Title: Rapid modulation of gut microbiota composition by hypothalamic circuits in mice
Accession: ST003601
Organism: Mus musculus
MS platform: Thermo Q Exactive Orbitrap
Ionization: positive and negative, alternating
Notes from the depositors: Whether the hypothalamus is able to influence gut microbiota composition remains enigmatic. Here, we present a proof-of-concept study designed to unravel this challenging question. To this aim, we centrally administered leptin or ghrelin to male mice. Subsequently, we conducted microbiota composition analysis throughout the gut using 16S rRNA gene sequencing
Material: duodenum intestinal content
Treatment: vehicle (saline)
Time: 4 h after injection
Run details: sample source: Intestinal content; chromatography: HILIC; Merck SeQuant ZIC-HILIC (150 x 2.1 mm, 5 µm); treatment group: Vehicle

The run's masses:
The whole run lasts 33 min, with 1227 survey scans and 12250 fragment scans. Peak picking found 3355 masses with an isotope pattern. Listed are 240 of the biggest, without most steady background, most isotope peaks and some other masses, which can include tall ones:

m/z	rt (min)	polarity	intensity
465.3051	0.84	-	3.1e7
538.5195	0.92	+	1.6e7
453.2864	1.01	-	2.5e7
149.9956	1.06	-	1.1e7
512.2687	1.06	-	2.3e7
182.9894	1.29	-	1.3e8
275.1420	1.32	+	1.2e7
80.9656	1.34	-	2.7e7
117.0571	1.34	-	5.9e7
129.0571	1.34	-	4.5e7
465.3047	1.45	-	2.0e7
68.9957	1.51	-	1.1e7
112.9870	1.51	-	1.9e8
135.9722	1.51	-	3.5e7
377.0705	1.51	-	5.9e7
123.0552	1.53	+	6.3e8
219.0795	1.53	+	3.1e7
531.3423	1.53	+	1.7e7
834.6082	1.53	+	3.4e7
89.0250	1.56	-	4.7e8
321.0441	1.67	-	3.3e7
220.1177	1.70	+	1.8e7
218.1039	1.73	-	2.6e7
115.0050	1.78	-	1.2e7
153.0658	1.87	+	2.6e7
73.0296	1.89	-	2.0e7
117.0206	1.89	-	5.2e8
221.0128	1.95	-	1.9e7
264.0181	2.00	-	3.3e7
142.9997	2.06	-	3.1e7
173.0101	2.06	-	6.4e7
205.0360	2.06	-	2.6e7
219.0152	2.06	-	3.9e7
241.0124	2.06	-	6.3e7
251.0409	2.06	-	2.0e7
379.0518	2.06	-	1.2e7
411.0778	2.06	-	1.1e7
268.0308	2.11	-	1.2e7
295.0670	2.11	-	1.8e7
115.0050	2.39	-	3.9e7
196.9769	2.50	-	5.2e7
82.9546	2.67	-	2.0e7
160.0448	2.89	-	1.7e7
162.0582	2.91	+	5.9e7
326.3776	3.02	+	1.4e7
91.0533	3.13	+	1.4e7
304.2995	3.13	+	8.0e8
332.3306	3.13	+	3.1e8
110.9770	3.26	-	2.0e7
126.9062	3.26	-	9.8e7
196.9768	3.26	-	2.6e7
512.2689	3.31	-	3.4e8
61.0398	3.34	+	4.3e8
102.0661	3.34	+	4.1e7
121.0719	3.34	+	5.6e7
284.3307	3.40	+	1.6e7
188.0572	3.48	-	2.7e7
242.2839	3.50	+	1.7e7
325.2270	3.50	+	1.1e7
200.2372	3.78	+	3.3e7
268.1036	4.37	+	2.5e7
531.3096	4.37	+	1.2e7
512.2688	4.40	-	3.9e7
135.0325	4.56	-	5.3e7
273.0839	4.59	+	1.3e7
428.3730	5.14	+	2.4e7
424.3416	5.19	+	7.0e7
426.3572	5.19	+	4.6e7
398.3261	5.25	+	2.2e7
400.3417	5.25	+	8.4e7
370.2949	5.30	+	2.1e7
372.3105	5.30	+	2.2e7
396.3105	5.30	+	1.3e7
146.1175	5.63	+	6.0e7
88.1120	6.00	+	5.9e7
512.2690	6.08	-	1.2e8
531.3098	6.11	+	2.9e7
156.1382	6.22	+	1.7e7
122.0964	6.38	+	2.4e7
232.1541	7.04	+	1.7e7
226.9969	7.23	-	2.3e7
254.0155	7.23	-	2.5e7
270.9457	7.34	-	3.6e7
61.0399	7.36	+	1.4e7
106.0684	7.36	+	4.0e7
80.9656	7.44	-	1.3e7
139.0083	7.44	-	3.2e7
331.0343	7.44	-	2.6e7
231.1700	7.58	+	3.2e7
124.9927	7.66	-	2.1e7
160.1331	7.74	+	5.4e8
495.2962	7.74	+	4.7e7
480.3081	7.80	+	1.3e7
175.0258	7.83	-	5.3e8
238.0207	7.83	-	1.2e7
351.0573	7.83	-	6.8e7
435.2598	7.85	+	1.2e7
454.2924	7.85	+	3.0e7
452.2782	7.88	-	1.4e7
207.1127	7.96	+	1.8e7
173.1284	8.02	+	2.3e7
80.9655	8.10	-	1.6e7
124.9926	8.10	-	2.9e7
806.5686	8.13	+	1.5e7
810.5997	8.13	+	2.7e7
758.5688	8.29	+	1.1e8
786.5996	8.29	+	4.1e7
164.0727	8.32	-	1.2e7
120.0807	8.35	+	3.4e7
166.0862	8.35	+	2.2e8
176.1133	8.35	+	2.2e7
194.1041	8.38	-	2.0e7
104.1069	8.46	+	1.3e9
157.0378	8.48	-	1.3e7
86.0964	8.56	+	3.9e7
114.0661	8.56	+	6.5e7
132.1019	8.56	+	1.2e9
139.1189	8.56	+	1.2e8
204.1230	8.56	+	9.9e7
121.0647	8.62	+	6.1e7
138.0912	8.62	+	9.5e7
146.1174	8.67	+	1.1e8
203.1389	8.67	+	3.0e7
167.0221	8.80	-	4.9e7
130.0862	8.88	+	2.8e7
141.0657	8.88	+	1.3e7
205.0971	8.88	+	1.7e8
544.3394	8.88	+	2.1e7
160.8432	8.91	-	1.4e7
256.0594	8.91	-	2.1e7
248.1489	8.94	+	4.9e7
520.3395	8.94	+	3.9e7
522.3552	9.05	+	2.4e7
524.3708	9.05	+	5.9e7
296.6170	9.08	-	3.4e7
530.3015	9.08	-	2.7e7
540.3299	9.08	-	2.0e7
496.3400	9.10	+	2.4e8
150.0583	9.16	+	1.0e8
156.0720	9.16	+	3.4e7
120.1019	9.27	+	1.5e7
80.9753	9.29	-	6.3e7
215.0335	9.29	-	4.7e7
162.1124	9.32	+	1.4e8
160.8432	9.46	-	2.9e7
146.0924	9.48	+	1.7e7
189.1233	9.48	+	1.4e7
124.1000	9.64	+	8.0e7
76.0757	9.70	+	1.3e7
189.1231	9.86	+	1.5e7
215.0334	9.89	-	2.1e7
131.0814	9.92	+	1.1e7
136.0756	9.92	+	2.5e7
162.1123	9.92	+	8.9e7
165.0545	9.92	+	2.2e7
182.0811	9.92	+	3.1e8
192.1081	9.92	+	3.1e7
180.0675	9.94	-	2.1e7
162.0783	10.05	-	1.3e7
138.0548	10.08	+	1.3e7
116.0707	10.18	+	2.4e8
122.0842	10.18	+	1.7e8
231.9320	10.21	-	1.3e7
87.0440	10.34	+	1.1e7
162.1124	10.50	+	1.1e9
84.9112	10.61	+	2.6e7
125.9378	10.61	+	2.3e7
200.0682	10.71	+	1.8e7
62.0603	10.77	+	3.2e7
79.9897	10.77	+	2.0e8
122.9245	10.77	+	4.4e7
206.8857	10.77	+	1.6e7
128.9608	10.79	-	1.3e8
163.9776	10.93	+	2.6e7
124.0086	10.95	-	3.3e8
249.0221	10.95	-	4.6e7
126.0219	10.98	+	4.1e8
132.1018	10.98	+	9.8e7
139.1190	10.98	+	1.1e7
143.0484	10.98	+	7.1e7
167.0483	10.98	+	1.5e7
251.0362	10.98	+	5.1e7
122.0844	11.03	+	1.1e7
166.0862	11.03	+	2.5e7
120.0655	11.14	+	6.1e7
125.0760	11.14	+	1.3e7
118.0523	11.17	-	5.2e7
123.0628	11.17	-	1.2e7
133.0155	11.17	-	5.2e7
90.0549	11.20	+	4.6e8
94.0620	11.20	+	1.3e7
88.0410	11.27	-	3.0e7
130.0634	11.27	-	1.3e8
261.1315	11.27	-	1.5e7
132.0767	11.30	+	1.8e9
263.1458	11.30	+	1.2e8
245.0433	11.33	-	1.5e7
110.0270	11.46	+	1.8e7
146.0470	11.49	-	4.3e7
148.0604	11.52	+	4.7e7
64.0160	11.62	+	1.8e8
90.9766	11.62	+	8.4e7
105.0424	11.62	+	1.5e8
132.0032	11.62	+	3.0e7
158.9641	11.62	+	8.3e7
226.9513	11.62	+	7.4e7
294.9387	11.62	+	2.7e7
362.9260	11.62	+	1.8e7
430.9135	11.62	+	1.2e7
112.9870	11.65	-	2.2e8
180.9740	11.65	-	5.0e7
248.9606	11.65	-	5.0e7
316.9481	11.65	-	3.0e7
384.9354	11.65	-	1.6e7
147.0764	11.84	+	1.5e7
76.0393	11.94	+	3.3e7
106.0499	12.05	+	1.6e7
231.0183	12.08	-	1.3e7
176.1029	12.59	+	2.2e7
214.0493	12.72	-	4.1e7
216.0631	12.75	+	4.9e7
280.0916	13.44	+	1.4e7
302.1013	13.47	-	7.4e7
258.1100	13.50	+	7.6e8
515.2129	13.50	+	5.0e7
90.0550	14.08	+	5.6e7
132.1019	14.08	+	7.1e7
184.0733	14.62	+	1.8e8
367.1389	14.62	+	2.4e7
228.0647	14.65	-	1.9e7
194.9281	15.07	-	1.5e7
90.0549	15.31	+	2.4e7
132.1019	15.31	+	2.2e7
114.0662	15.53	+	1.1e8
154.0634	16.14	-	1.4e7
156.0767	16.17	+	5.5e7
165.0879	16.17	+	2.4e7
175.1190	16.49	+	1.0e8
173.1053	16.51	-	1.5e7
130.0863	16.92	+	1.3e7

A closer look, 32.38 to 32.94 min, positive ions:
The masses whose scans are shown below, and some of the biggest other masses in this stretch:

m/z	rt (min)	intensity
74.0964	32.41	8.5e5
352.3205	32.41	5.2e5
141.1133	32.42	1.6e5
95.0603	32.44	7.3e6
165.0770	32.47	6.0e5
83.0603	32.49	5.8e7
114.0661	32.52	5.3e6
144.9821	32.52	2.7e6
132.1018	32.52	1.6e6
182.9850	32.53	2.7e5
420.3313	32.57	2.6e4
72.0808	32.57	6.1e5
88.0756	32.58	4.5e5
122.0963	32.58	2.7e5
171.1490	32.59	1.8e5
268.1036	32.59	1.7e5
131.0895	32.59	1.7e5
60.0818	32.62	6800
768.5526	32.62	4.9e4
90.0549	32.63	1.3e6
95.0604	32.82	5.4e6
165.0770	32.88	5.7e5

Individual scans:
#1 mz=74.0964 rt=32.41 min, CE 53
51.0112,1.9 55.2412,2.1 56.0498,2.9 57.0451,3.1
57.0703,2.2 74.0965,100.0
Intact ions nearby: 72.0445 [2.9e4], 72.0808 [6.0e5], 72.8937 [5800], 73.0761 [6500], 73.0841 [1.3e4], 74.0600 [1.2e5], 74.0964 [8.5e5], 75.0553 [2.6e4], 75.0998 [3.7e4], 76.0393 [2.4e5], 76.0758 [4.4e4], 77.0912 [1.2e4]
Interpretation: Ion formula C4H12N+; adduct and structure open.

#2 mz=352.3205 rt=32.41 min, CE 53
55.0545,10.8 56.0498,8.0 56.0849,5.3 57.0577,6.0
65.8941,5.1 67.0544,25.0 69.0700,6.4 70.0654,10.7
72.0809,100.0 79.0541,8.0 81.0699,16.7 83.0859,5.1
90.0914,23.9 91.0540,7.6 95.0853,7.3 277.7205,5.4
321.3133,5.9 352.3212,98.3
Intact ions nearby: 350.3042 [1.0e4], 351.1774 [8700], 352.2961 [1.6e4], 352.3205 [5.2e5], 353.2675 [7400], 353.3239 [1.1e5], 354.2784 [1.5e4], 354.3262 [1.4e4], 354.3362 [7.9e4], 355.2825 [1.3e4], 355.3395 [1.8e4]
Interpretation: [M+H]+ of C22H41NO2; a weak lead is 2-(dimethylamino)ethyl (9Z,12Z)-octadeca-9,12-dienoate, CCCCCC=CCC=CCCCCCCCC(=O)OCCN(C)C or something close to it.
Annotated peaks: 55.0545: C4H7+ | 56.0498: C3H6N+ | 67.0544: C5H7+ | 69.0700: C5H9+ | 70.0654: C4H8N+ | 72.0809: C4H10N+ | 79.0541: C6H7+ | 81.0699: C6H9+ | 83.0859: C6H11+ | 90.0914: C4H12NO+ | 91.0540: C7H7+ | 95.0853: C7H11+ | 352.3212: precursor

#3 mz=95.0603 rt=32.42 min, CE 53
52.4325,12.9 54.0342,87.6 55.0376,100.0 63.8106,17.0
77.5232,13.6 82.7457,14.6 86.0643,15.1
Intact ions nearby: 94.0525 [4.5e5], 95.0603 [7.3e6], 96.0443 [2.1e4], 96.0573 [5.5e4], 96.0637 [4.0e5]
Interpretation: Ion formula probably C5H7N2+. Some main peaks are unassigned, so the spectrum may be mixed.

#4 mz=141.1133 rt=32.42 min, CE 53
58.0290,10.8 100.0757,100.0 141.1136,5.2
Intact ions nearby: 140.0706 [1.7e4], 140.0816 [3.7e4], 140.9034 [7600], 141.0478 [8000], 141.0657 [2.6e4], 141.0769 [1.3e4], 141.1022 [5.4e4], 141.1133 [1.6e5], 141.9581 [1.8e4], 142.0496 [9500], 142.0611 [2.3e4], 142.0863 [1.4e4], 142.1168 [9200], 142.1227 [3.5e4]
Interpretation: Ion formula probably C6H13N4+. A better scan would help confirm this.

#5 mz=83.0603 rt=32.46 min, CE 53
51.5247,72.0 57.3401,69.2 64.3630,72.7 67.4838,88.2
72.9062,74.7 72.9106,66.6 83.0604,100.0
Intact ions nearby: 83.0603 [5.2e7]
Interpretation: Ion formula probably C4H7N2+. A better scan would help confirm this. Some main peaks are unassigned, so the spectrum may be mixed.

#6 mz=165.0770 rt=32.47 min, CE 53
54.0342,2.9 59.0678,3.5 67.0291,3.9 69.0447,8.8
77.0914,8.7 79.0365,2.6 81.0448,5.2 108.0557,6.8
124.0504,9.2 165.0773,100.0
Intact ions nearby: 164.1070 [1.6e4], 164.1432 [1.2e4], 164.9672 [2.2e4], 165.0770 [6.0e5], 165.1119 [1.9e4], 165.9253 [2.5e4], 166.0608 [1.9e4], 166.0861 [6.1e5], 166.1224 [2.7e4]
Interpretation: Ion formula probably C7H9N4O+.
Annotated peaks: 54.0342: C3H4N+ loss of C4H5N3O | 67.0291: C3H3N2+ loss of C4H6N2O | 69.0447: C3H5N2+ loss of C4H4N2O | 81.0448: C4H5N2+ loss of C3H4N2O | 108.0557: C5H6N3+ loss of C2H3NO | 124.0504: C5H6N3O+ loss of C2H3N | 165.0773: precursor

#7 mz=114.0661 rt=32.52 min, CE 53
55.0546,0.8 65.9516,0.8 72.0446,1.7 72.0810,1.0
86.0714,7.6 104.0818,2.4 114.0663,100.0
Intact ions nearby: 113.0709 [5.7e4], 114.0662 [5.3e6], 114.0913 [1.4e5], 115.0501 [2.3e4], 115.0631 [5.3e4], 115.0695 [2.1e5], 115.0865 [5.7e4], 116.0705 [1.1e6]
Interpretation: [M+H]+ of C4H7N3O; a weak lead is Creatinine, CN1CC(=O)NC1=N or something close to it.
Ranked candidates: Creatinine, CN1CC(=O)NC1=N as [M+H]+, p=0.26 | Creatine, CN(CC(=O)O)C(=N)N as [M+H-H2O]+, p=0.07 | not listed, p=0.67
Annotated peaks: 72.0446: C3H6NO+ loss of CH2N2 | 86.0714: C3H8N3+ loss of CO | 114.0663: precursor

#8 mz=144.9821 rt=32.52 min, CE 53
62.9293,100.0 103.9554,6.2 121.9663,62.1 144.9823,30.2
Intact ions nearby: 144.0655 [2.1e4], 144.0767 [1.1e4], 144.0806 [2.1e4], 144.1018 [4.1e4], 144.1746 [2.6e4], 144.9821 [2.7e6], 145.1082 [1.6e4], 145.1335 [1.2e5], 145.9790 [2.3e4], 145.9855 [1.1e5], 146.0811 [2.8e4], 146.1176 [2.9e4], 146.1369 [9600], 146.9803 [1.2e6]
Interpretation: Reads as inorganic or metal-containing ion.

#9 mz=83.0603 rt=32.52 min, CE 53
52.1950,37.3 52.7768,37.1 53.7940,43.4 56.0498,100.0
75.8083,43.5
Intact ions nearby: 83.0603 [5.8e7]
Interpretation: Ion formula C4H7N2+; adduct and structure open. A better scan would help confirm this. Some main peaks are unassigned, so the spectrum may be mixed.

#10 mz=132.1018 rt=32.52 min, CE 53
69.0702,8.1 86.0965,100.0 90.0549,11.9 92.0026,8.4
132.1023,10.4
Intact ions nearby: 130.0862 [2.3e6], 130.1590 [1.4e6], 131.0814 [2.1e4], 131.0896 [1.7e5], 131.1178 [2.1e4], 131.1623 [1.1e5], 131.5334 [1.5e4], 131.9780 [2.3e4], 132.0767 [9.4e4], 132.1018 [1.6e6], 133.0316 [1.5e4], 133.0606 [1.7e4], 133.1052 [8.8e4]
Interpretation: [M+H]+ of C6H13NO2; a weak lead is Leucine, CC(C)CC(N)C(=O)O or something close to it.
Ranked candidates for C6H13NO2 [M+H]+: Leucine, CC(C)CC(N)C(=O)O, p=0.39 | Isoleucine, CCC(C)C(N)C(=O)O, p=0.10 | not listed, p=0.51
Annotated peaks: 69.0702: C5H9+ loss of CH5NO2 | 86.0965: C5H12N+ loss of CH2O2 | 90.0549: C3H8NO2+ loss of C3H6 | 132.1023: precursor

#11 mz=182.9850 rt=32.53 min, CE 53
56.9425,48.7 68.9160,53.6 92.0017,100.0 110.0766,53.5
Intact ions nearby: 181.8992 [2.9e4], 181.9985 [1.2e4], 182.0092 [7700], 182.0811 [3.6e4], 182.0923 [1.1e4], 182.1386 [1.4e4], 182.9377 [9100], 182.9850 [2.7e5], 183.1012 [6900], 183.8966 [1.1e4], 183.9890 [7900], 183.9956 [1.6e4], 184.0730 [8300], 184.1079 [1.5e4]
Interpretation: Reads as inorganic or metal-containing ion. A better scan would help confirm this.

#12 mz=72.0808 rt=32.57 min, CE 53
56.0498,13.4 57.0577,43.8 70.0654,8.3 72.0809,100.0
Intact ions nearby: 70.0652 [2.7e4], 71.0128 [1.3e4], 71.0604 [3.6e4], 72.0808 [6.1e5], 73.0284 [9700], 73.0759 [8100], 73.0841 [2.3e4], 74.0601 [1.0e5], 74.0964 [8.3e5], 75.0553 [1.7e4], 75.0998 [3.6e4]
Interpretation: Ion formula C4H10N+; adduct and structure open.
Annotated peaks: 56.0498: C3H6N+ loss of CH4 | 72.0809: precursor

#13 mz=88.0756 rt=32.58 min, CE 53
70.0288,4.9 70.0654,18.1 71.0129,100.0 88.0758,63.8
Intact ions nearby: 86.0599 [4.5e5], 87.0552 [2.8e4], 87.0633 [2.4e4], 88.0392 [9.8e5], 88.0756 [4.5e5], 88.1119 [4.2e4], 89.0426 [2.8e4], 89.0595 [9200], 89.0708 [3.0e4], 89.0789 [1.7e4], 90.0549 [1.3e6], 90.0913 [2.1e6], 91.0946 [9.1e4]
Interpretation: Ion formula C4H10NO+; adduct and structure open. A better scan would help confirm this. The spectrum may be mixed.

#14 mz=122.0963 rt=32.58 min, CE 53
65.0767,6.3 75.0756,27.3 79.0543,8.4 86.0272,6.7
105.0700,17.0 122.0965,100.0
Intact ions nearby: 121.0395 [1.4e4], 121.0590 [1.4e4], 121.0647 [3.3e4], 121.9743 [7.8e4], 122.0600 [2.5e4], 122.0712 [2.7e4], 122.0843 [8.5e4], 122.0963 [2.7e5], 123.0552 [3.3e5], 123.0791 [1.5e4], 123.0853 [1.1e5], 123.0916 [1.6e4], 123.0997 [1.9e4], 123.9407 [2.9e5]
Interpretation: Ion formula C8H12N+; adduct and structure open.

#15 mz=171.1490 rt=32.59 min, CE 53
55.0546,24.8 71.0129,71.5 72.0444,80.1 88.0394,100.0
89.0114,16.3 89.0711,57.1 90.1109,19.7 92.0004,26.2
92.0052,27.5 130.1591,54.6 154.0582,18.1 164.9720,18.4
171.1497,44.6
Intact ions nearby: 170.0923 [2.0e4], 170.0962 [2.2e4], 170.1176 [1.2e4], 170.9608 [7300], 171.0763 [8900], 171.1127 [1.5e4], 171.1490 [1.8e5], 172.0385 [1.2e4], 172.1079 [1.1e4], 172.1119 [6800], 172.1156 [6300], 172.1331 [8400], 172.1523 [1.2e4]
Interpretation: Ion formula C9H19N2O+; adduct and structure open. A better scan would help confirm this. Some main peaks are unassigned, so the spectrum may be mixed.

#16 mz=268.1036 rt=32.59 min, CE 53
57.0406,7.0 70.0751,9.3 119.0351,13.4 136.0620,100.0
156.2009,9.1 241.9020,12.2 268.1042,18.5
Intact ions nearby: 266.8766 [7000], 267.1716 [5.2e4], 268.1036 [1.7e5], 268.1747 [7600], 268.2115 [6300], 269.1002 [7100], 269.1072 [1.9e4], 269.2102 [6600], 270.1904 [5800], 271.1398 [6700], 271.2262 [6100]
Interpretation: [M+H]+ of C10H13N5O4; a weak lead is Adenosine, Nc1ncnc2c1ncn2C1OC(CO)C(O)C1O or something close to it.
Ranked candidates for C10H13N5O4 [M+H]+: Adenosine, Nc1ncnc2c1ncn2C1OC(CO)C(O)C1O, p=0.47 | not listed, p=0.53
Annotated peaks: 119.0351: C5H3N4+ loss of C5H11NO4 | 136.0620: C5H6N5+ loss of C5H8O4 | 268.1042: precursor

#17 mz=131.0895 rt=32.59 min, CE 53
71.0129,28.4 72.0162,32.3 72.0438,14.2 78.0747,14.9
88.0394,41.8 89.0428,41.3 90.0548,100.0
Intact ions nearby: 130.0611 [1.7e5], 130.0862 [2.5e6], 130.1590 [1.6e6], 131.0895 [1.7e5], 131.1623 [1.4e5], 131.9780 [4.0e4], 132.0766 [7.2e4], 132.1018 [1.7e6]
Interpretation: Likely formula C6H11NO2 ([M+H]+, ion C6H12NO2+). What was isolated is the M+1 isotope of that ion. The spectrum may be mixed.

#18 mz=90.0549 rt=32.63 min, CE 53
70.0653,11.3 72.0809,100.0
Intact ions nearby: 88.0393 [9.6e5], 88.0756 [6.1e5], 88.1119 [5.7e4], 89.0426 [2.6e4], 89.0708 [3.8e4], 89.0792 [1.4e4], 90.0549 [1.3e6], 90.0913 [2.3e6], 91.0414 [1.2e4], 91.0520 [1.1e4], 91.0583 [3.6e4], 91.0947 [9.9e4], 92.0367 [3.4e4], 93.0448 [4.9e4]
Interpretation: Ion formula C3H8NO2+; adduct and structure open. Some main peaks are unassigned, so the spectrum may be mixed. The spectrum may be mixed.

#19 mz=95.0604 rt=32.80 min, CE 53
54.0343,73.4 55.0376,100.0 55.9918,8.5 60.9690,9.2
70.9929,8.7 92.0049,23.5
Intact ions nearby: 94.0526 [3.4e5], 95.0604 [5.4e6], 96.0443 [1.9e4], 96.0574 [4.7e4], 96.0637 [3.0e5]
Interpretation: Ion formula C5H7N2+; adduct and structure open. Some main peaks are unassigned, so the spectrum may be mixed.

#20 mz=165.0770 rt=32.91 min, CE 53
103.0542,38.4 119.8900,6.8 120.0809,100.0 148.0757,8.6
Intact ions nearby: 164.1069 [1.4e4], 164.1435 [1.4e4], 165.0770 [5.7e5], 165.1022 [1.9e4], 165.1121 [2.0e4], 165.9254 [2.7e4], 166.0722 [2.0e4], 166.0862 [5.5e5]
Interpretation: Ion formula C7H9N4O+; adduct and structure open. A better scan would help confirm this. Some main peaks are unassigned, so the spectrum may be mixed.

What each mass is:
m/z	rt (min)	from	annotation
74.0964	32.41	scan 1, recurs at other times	probably C4H12N+ (perhaps background, or a peak's tail)
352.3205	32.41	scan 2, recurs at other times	tentatively 2-(dimethylamino)ethyl (9Z,12Z)-octadeca-9,12-dienoate or an isomer, C22H41NO2 [M+H]+ (perhaps background, or a peak's tail)
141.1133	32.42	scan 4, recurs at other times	tentatively C6H13N4+ (perhaps background, or a peak's tail)
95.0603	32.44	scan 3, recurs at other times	tentatively C5H7N2+ (the spectrum may be mixed) (perhaps background, or a peak's tail)
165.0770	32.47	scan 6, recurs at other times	tentatively C7H9N4O+ (perhaps background, or a peak's tail)
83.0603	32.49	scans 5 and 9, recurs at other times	tentatively C4H7N2+ (the spectrum may be mixed) (perhaps background, or a peak's tail)
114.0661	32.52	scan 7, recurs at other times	tentatively Creatinine or an isomer, C4H7N3O [M+H]+ (perhaps background, or a peak's tail)
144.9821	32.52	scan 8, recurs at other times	probably an inorganic or metal-containing ion (perhaps background, or a peak's tail)
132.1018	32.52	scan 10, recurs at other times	tentatively Leucine or an isomer, C6H13NO2 [M+H]+ (perhaps background, or a peak's tail)
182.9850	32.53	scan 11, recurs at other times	probably an inorganic or metal-containing ion (perhaps background, or a peak's tail)
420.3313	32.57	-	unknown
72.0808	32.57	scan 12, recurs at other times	C4H10N+ (perhaps background, or a peak's tail)
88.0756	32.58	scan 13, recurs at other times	probably C4H10NO+ (the spectrum may be mixed) (perhaps background, or a peak's tail)
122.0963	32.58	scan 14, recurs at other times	probably C8H12N+ (perhaps background, or a peak's tail)
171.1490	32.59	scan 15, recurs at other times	probably C9H19N2O+ (the spectrum may be mixed) (perhaps background, or a peak's tail)
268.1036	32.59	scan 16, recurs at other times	tentatively Adenosine or an isomer, C10H13N5O4 [M+H]+ (perhaps background, or a peak's tail)
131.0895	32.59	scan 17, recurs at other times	perhaps an isotope peak of C6H12NO2+ (perhaps background, or a peak's tail)
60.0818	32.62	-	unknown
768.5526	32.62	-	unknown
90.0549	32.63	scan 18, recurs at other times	probably C3H8NO2+ (the spectrum may be mixed) (perhaps background, or a peak's tail)
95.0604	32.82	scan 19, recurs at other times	probably C5H7N2+ (the spectrum may be mixed) (perhaps background, or a peak's tail)
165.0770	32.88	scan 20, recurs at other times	probably C7H9N4O+ (the spectrum may be mixed) (perhaps background, or a peak's tail)